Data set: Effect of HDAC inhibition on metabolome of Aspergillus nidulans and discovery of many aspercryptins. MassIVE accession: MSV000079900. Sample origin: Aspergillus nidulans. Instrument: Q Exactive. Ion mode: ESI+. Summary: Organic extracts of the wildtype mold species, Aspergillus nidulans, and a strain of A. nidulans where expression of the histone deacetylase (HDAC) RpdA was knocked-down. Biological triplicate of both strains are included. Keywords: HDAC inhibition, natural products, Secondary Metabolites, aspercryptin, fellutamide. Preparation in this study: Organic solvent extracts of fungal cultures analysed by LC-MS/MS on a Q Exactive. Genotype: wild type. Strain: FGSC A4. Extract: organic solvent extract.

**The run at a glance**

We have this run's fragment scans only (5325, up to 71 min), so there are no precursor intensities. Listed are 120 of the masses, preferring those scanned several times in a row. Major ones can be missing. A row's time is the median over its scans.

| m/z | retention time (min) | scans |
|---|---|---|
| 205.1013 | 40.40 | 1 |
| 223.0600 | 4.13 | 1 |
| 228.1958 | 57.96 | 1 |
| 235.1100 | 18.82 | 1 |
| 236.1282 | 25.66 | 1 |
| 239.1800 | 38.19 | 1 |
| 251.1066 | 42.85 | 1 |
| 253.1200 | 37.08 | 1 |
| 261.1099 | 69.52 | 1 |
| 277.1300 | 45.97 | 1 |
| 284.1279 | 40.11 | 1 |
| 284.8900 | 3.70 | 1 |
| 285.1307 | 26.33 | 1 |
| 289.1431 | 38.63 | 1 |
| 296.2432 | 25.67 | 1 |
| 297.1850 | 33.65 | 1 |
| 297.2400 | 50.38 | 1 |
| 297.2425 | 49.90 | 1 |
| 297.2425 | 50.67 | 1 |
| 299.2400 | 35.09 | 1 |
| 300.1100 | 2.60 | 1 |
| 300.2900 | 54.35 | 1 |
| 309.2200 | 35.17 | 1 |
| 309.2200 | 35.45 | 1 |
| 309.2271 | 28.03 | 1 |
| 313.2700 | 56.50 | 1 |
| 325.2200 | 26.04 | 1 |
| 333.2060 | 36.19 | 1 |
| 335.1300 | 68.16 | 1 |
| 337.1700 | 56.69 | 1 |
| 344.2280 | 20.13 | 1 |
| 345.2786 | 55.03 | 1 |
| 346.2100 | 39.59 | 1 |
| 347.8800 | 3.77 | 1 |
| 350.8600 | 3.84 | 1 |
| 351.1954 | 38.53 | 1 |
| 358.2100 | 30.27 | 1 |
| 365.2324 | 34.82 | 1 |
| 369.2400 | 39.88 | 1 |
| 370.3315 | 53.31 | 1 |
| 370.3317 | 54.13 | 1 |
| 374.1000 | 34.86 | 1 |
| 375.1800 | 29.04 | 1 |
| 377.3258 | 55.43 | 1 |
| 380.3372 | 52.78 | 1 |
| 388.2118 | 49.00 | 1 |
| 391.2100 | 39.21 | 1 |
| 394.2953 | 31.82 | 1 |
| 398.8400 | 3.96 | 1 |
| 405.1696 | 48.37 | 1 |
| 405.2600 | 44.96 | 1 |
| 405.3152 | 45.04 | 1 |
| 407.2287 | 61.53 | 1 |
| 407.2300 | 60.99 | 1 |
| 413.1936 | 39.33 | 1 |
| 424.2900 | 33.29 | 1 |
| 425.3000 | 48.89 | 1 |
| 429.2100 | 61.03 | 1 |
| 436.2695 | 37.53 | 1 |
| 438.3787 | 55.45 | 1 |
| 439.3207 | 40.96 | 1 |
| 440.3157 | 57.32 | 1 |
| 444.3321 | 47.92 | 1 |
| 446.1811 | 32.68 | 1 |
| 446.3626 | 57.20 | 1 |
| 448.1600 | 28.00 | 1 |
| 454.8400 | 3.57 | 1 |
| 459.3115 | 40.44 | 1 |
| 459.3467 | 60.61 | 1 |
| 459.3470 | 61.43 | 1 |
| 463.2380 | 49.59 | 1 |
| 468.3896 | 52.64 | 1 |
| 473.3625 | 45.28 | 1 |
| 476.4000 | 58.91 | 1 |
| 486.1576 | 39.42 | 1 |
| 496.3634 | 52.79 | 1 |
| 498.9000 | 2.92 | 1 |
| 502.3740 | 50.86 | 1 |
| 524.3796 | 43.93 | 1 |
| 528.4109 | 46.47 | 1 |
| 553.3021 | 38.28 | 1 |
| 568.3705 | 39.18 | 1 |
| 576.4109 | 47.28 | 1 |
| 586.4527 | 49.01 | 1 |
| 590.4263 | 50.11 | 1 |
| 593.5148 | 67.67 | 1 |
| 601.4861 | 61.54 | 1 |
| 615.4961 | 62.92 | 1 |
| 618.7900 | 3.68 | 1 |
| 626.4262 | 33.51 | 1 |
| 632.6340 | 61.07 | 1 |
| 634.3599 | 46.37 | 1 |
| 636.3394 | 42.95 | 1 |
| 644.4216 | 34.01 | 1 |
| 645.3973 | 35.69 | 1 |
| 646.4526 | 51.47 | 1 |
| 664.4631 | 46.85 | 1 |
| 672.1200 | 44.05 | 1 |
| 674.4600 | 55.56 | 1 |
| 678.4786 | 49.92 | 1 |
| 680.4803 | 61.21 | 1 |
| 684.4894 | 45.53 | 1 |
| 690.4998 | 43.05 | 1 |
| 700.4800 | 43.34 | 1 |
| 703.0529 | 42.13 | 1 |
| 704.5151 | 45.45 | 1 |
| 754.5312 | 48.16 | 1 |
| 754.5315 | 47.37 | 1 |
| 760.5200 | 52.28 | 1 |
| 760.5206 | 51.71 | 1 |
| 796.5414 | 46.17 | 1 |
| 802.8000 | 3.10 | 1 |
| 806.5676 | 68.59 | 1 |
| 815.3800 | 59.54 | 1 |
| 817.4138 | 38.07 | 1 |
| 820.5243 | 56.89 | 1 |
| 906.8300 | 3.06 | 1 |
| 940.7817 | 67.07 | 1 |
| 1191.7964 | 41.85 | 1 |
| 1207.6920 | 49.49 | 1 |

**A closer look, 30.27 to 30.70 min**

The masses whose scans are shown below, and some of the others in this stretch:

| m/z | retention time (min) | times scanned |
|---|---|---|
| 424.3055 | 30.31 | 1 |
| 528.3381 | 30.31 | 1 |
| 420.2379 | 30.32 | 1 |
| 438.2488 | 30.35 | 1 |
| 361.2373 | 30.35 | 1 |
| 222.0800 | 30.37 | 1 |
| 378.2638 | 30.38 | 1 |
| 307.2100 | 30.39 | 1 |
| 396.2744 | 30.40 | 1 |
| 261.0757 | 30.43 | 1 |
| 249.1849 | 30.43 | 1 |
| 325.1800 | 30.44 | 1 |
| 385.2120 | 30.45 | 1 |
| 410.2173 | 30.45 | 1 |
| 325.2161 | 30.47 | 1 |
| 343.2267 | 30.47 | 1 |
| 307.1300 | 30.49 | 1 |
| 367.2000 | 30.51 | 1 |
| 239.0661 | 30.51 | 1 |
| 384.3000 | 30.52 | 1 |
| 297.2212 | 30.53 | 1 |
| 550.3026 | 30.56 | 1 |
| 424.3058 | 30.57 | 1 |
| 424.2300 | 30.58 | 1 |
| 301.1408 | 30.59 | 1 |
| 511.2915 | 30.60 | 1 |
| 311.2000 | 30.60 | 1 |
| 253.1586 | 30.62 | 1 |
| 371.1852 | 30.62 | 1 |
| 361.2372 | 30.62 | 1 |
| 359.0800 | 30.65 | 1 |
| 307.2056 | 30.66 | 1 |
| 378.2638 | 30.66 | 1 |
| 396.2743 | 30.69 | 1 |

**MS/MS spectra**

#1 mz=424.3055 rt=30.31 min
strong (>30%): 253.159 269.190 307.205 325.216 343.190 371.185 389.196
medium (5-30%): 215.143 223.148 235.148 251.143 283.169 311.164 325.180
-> Likely formula C24H38O5 ([M+NH4]+, ion C24H42NO5+). Much of the strong signal is not assigned to this ion.

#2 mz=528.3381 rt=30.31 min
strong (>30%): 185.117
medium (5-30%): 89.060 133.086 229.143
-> Likely formula C24H46O11 ([M+NH4]+, ion C24H50NO11+). Confidence 0.98.
Peaks:
- 89.060: C4H9O2+
- 133.086: C6H13O3+
- 185.117: C10H17O3+
- 229.143: C12H21O4+

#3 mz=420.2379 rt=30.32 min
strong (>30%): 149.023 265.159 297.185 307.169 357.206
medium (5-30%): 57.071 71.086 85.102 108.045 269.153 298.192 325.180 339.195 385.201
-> Likely formula C23H30O6 ([M+NH4]+, ion C23H34NO6+). Confidence 0.97.
Peaks:
- 57.071: C4H9+
- 71.086: C5H11+
- 85.102: C6H13+
- 149.023: C8H5O3+
- 269.153: C18H21O2+
- 297.185: C20H25O2+
- 307.169: C21H23O2+
- 325.180: C21H25O3+
- 339.195: C22H27O3+
- 357.206: C22H29O4+
- 385.201: C23H29O5+

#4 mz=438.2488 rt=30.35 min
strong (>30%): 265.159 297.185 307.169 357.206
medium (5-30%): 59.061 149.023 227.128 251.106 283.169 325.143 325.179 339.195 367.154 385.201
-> Likely formula C23H32O7 ([M+NH4]+, ion C23H36NO7+). Confidence 0.78.
Peaks:
- 149.023: C8H5O3+
- 227.128: C12H19O4+
- 297.185: C20H25O2+
- 307.169: C21H23O2+
- 325.143: C20H21O4+
- 357.206: C22H29O4+
- 385.201: C23H29O5+

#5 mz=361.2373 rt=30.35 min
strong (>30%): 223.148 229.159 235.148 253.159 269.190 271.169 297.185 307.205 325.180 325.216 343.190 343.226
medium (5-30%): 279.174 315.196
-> Ion formula C22H33O4+; adduct and structure open. This ion alone may not settle the call. Confidence 0.96.
Peaks:
- 229.159: C16H21O+
- 269.190: C19H25O+
- 271.169: C18H23O2+
- 279.174: C20H23O+
- 297.185: C20H25O2+
- 307.205: C22H27O+
- 315.196: C20H27O3+
- 325.216: C22H29O2+

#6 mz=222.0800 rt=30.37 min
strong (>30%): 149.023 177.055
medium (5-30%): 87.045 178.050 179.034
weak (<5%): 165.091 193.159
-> Reads as calcium adduct ion (CaC10H16NO2+). Confidence 0.50.

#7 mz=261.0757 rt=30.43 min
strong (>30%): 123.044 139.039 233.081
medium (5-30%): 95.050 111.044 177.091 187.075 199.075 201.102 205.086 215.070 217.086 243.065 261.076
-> Ion formula C14H13O5+; adduct and structure open. Confidence 0.99.
Peaks:
- 95.050: C6H7O+
- 111.044: C6H7O2+
- 123.044: C7H7O2+
- 139.039: C7H7O3+
- 177.091: C11H13O2+
- 187.075: C12H11O2+
- 199.075: C13H11O2+
- 205.086: C12H13O3+
- 215.070: C13H11O3+
- 217.086: C13H13O3+
- 233.081: C13H13O4+
- 243.065: C14H11O4+
- 261.076: C14H13O5+ (precursor)

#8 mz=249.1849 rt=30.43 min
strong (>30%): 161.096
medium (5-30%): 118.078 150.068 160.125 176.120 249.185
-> Ion formula C16H25O2+; adduct and structure open. Confidence 0.98.
Peaks:
- 118.078: C9H10+•
- 150.068: C9H10O2+•
- 160.125: C12H16+•
- 161.096: C11H13O+
- 176.120: C12H16O+•
- 249.185: C16H25O2+ (precursor)

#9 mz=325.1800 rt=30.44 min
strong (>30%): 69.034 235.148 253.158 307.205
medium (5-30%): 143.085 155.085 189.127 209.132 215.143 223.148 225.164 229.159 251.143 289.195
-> Ion formula C21H25O3+; adduct and structure open. Confidence 0.97.
Peaks:
- 69.034: C4H5O+
- 143.085: C11H11+
- 155.085: C12H11+
- 189.127: C13H17O+
- 209.132: C16H17+
- 215.143: C15H19O+
- 223.148: C17H19+
- 225.164: C17H21+
- 229.159: C16H21O+
- 235.148: C18H19+
- 251.143: C18H19O+
- 253.158: C18H21O+

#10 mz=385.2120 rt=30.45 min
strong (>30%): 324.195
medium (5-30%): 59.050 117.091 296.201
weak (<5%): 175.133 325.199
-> Ion formula probably C22H29N2O4+.

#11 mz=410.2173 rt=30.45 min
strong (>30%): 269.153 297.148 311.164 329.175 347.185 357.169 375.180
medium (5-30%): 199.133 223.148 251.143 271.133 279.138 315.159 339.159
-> Likely formula C21H28O7 ([M+NH4]+, ion C21H32NO7+). Confidence 0.99.
Peaks:
- 199.133: C11H19O3+
- 223.148: C17H19+
- 251.143: C18H19O+
- 269.153: C18H21O2+
- 279.138: C19H19O2+
- 297.148: C19H21O3+
- 329.175: C20H25O4+
- 347.185: C20H27O5+
- 357.169: C21H25O5+
- 375.180: C21H27O6+

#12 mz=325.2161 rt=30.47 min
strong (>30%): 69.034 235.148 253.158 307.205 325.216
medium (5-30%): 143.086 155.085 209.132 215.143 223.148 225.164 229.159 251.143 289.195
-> Ion formula C22H29O2+; adduct and structure open. Confidence 1.00.
Peaks:
- 69.034: C4H5O+
- 143.086: C11H11+
- 155.085: C12H11+
- 209.132: C16H17+
- 215.143: C15H19O+
- 223.148: C17H19+
- 225.164: C17H21+
- 229.159: C16H21O+
- 235.148: C18H19+
- 251.143: C18H19O+
- 253.158: C18H21O+
- 289.195: C22H25+
- 307.205: C22H27O+
- 325.216: C22H29O2+ (precursor)

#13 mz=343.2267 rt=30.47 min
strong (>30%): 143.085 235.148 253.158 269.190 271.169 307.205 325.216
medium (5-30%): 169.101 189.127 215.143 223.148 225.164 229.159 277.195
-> Ion formula C22H31O3+; adduct and structure open. Confidence 1.00.
Peaks:
- 143.085: C11H11+
- 169.101: C13H13+
- 189.127: C13H17O+
- 215.143: C15H19O+
- 223.148: C17H19+
- 225.164: C17H21+
- 229.159: C16H21O+
- 253.158: C18H21O+
- 269.190: C19H25O+
- 277.195: C21H25+
- 307.205: C22H27O+
- 325.216: C22H29O2+

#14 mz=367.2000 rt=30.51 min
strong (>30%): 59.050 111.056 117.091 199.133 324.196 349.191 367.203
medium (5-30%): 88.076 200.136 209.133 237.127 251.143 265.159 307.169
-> Ion formula probably C22H27N2O3+. Confidence 0.65.
Peaks:
- 59.050: C3H7O+
- 88.076: C4H10NO+
- 111.056: C5H7N2O+
- 117.091: C6H13O2+
- 199.133: C11H19O3+
- 209.133: C16H17+
- 237.127: C17H17O+
- 251.143: C18H19O+
- 265.159: C19H21O+
- 307.169: C21H23O2+
- 324.196: C21H26NO2+
- 349.191: C22H25N2O2+
- 367.203: C22H27N2O3+ (precursor)

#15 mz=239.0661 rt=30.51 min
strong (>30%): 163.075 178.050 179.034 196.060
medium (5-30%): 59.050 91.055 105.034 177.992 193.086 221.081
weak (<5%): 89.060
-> Ion formula probably C10H11N2O5+. Confidence 0.84.
Peaks:
- 59.050: C3H7O+
- 91.055: C7H7+
- 105.034: C7H5O+
- 178.050: C9H8NO3+
- 179.034: C9H7O4+
- 196.060: C9H10NO4+

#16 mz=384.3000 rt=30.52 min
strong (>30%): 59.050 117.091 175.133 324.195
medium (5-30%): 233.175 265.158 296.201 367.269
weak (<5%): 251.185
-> Fragments with one fitting formula: 117.091 C6H13O2+, 59.050 C3H7O+. Formula: undetermined. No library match.

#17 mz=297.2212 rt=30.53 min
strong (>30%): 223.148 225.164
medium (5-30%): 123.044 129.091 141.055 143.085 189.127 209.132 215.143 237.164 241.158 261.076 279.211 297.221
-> Ion formula probably C21H29O+. Confidence 0.65.
Peaks:
- 143.085: C11H11+
- 189.127: C13H17O+
- 209.132: C16H17+
- 215.143: C15H19O+
- 223.148: C17H19+
- 225.164: C17H21+
- 237.164: C18H21+
- 241.158: C17H21O+
- 279.211: C21H27+
- 297.221: C21H29O+ (precursor)

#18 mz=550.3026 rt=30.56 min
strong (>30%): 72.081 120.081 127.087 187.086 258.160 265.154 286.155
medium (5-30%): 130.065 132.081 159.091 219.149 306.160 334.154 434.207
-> Likely formula C30H39N5O5 ([M+H]+, ion C30H40N5O5+). Confidence 1.00.
Possible structures for C30H39N5O5 [M+H]+ (probability):
- CC(C)C(N)C(=O)NC(Cc1c[nH]c2ccccc12)C(=O)NC(Cc1ccccc1)C(=O)NC(C(=O)O)C(C)C (in silico), p=0.16
- other, p=0.84
Peaks:
- 72.081: C4H10N+
- 120.081: C8H10N+
- 127.087: C6H11N2O+
- 130.065: C9H8N+
- 132.081: C9H10N+
- 159.091: C10H11N2+
- 187.086: C11H11N2O+
- 219.149: C13H19N2O+
- 258.160: C15H20N3O+
- 265.154: C12H19N5O2+•
- 334.154: C17H22N2O5+•

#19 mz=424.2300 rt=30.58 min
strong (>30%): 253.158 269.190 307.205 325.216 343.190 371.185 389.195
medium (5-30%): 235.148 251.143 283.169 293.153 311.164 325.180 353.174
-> Formula: undetermined. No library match.

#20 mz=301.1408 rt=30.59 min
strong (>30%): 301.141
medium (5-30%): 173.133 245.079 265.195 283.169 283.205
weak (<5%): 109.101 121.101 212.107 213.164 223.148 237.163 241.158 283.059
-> Ion formula probably C16H22NaO4+.

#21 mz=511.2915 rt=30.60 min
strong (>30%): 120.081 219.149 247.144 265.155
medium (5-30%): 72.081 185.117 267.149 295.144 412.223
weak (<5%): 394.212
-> Likely formula C28H38N4O5 ([M+H]+, ion C28H39N4O5+). Confidence 0.99. Class: Polypeptides.
Possible structures for C28H38N4O5 [M+H]+ (probability):
- CC(C)C(N)C(=O)NC(Cc1ccccc1)C(=O)NC(Cc1ccccc1)C(=O)NC(C(=O)O)C(C)C (in silico), p=0.20
- Bilaid A, CC(C)C(NC(=O)C(N)Cc1ccccc1)C(=O)NC(C(=O)NC(Cc1ccccc1)C(=O)O)C(C)C, p=0.05
- other, p=0.75
Peaks:
- 72.081: C4H10N+
- 120.081: C8H10N+
- 185.117: C10H17O3+
- 219.149: C13H19N2O+
- 247.144: C14H19N2O2+
- 265.155: C14H21N2O3+
- 267.149: C17H19N2O+
- 295.144: C18H19N2O2+
- 394.212: C23H28N3O3+
- 412.223: C23H30N3O4+

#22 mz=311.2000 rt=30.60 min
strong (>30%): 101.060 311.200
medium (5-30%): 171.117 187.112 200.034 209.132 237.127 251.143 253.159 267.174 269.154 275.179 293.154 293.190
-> Ion formula C21H27O2+; adduct and structure open. Confidence 0.99.
Peaks:
- 101.060: C5H9O2+
- 171.117: C13H15+
- 187.112: C13H15O+
- 209.132: C16H17+
- 237.127: C17H17O+
- 251.143: C18H19O+
- 253.159: C18H21O+
- 269.154: C18H21O2+
- 311.200: C21H27O2+ (precursor)

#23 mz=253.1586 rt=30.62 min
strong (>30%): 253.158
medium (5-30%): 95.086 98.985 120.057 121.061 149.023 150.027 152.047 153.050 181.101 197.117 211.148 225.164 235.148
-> Ion formula probably C18H21O+. This scan alone may not settle the call.

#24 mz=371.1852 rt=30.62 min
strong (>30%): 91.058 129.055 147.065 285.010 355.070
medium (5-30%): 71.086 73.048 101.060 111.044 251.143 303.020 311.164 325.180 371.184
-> Ion formula C22H27O5+; adduct and structure open. Confidence 0.99.
Peaks:
- 71.086: C5H11+
- 101.060: C5H9O2+
- 111.044: C6H7O2+
- 129.055: C6H9O3+
- 147.065: C6H11O4+
- 251.143: C18H19O+
- 311.164: C20H23O3+
- 325.180: C21H25O3+
- 371.184: C22H27O5+ (precursor)

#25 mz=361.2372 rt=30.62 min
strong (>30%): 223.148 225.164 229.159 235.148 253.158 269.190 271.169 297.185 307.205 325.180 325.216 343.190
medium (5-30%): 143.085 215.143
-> Ion formula C22H33O4+; adduct and structure open. This ion alone may not settle the call.

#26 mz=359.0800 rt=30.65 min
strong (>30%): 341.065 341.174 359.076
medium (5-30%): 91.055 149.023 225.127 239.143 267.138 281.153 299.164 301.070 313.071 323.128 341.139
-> Reads as calcium adduct ion (CaC14H22NO5Cl+). Confidence 0.53.

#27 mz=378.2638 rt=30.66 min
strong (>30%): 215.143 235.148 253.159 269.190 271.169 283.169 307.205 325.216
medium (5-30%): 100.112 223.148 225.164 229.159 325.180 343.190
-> Likely formula C22H32O4 ([M+NH4]+, ion C22H36NO4+). Confidence 0.94.
Possible structures for C22H32O4 [M+NH4]+ (probability):
- Iloprost, CC#CCC(C)C(O)C=CC1C(O)CC2CC(=CCCCC(=O)O)CC21, p=0.14
- other, p=0.86
Peaks:
- 215.143: C15H19O+
- 229.159: C16H21O+
- 269.190: C19H25O+
- 283.169: C19H23O2+
- 307.205: C22H27O+
- 325.216: C22H29O2+

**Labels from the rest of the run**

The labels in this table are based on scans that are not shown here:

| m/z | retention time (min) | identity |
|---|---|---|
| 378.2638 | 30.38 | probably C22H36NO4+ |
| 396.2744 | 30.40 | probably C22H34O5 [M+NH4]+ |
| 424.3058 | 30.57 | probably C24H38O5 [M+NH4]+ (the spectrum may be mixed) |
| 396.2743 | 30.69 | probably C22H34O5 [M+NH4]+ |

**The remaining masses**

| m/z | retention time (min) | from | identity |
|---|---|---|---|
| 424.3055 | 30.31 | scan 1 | probably C24H38O5 [M+NH4]+ (the spectrum may be mixed) |
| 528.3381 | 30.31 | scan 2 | probably C24H46O11 [M+NH4]+ |
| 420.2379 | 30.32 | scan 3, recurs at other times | probably C23H30O6 [M+NH4]+ (perhaps background, or a peak's tail) |
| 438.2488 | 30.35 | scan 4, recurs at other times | probably C23H32O7 [M+NH4]+ (perhaps background, or a peak's tail) |
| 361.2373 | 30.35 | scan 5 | probably C22H33O4+ |
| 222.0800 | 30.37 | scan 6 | probably a calcium adduct ion |
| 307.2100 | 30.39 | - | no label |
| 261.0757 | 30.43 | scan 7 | C14H13O5+ |
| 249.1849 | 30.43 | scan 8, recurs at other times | C16H25O2+ (perhaps background, or a peak's tail) |
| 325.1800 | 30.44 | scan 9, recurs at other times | C21H25O3+ (perhaps background, or a peak's tail) |
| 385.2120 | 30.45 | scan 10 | tentatively C22H29N2O4+ |
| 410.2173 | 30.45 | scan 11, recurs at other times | probably C21H28O7 [M+NH4]+ (perhaps background, or a peak's tail) |
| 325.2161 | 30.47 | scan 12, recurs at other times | C22H29O2+ (perhaps background, or a peak's tail) |
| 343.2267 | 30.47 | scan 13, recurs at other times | C22H31O3+ (perhaps background, or a peak's tail) |
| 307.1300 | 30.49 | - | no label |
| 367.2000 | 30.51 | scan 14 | tentatively C22H27N2O3+ |
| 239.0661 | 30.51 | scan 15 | tentatively C10H11N2O5+ |
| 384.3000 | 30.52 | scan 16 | no label |
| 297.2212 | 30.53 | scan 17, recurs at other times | tentatively C21H29O+ (perhaps background, or a peak's tail) |
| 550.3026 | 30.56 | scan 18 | probably C30H39N5O5 [M+H]+ |
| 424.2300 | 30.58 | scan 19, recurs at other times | no label (perhaps background, or a peak's tail) |
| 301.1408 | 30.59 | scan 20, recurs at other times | tentatively C16H22NaO4+ (perhaps background, or a peak's tail) |
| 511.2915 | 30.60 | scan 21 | probably C28H38N4O5 [M+H]+ |
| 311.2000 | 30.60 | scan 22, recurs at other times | C21H27O2+ (perhaps background, or a peak's tail) |
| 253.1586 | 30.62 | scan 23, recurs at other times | tentatively C18H21O+ (perhaps background, or a peak's tail) |
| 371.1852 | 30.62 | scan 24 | C22H27O5+ |
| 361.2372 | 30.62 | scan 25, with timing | probably [M+H-H2O]+ of the molecule that gives 396.2743 (C22H34O5) |
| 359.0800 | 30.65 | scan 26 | probably a calcium adduct ion |
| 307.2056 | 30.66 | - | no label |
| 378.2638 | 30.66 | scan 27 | probably C22H32O4 [M+NH4]+ |

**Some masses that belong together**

- At 30.69 min, 2 masses probably come from one molecule, C22H34O5: 396.2743 [M+NH4]+ and 361.2372 [M+H-H2O]+.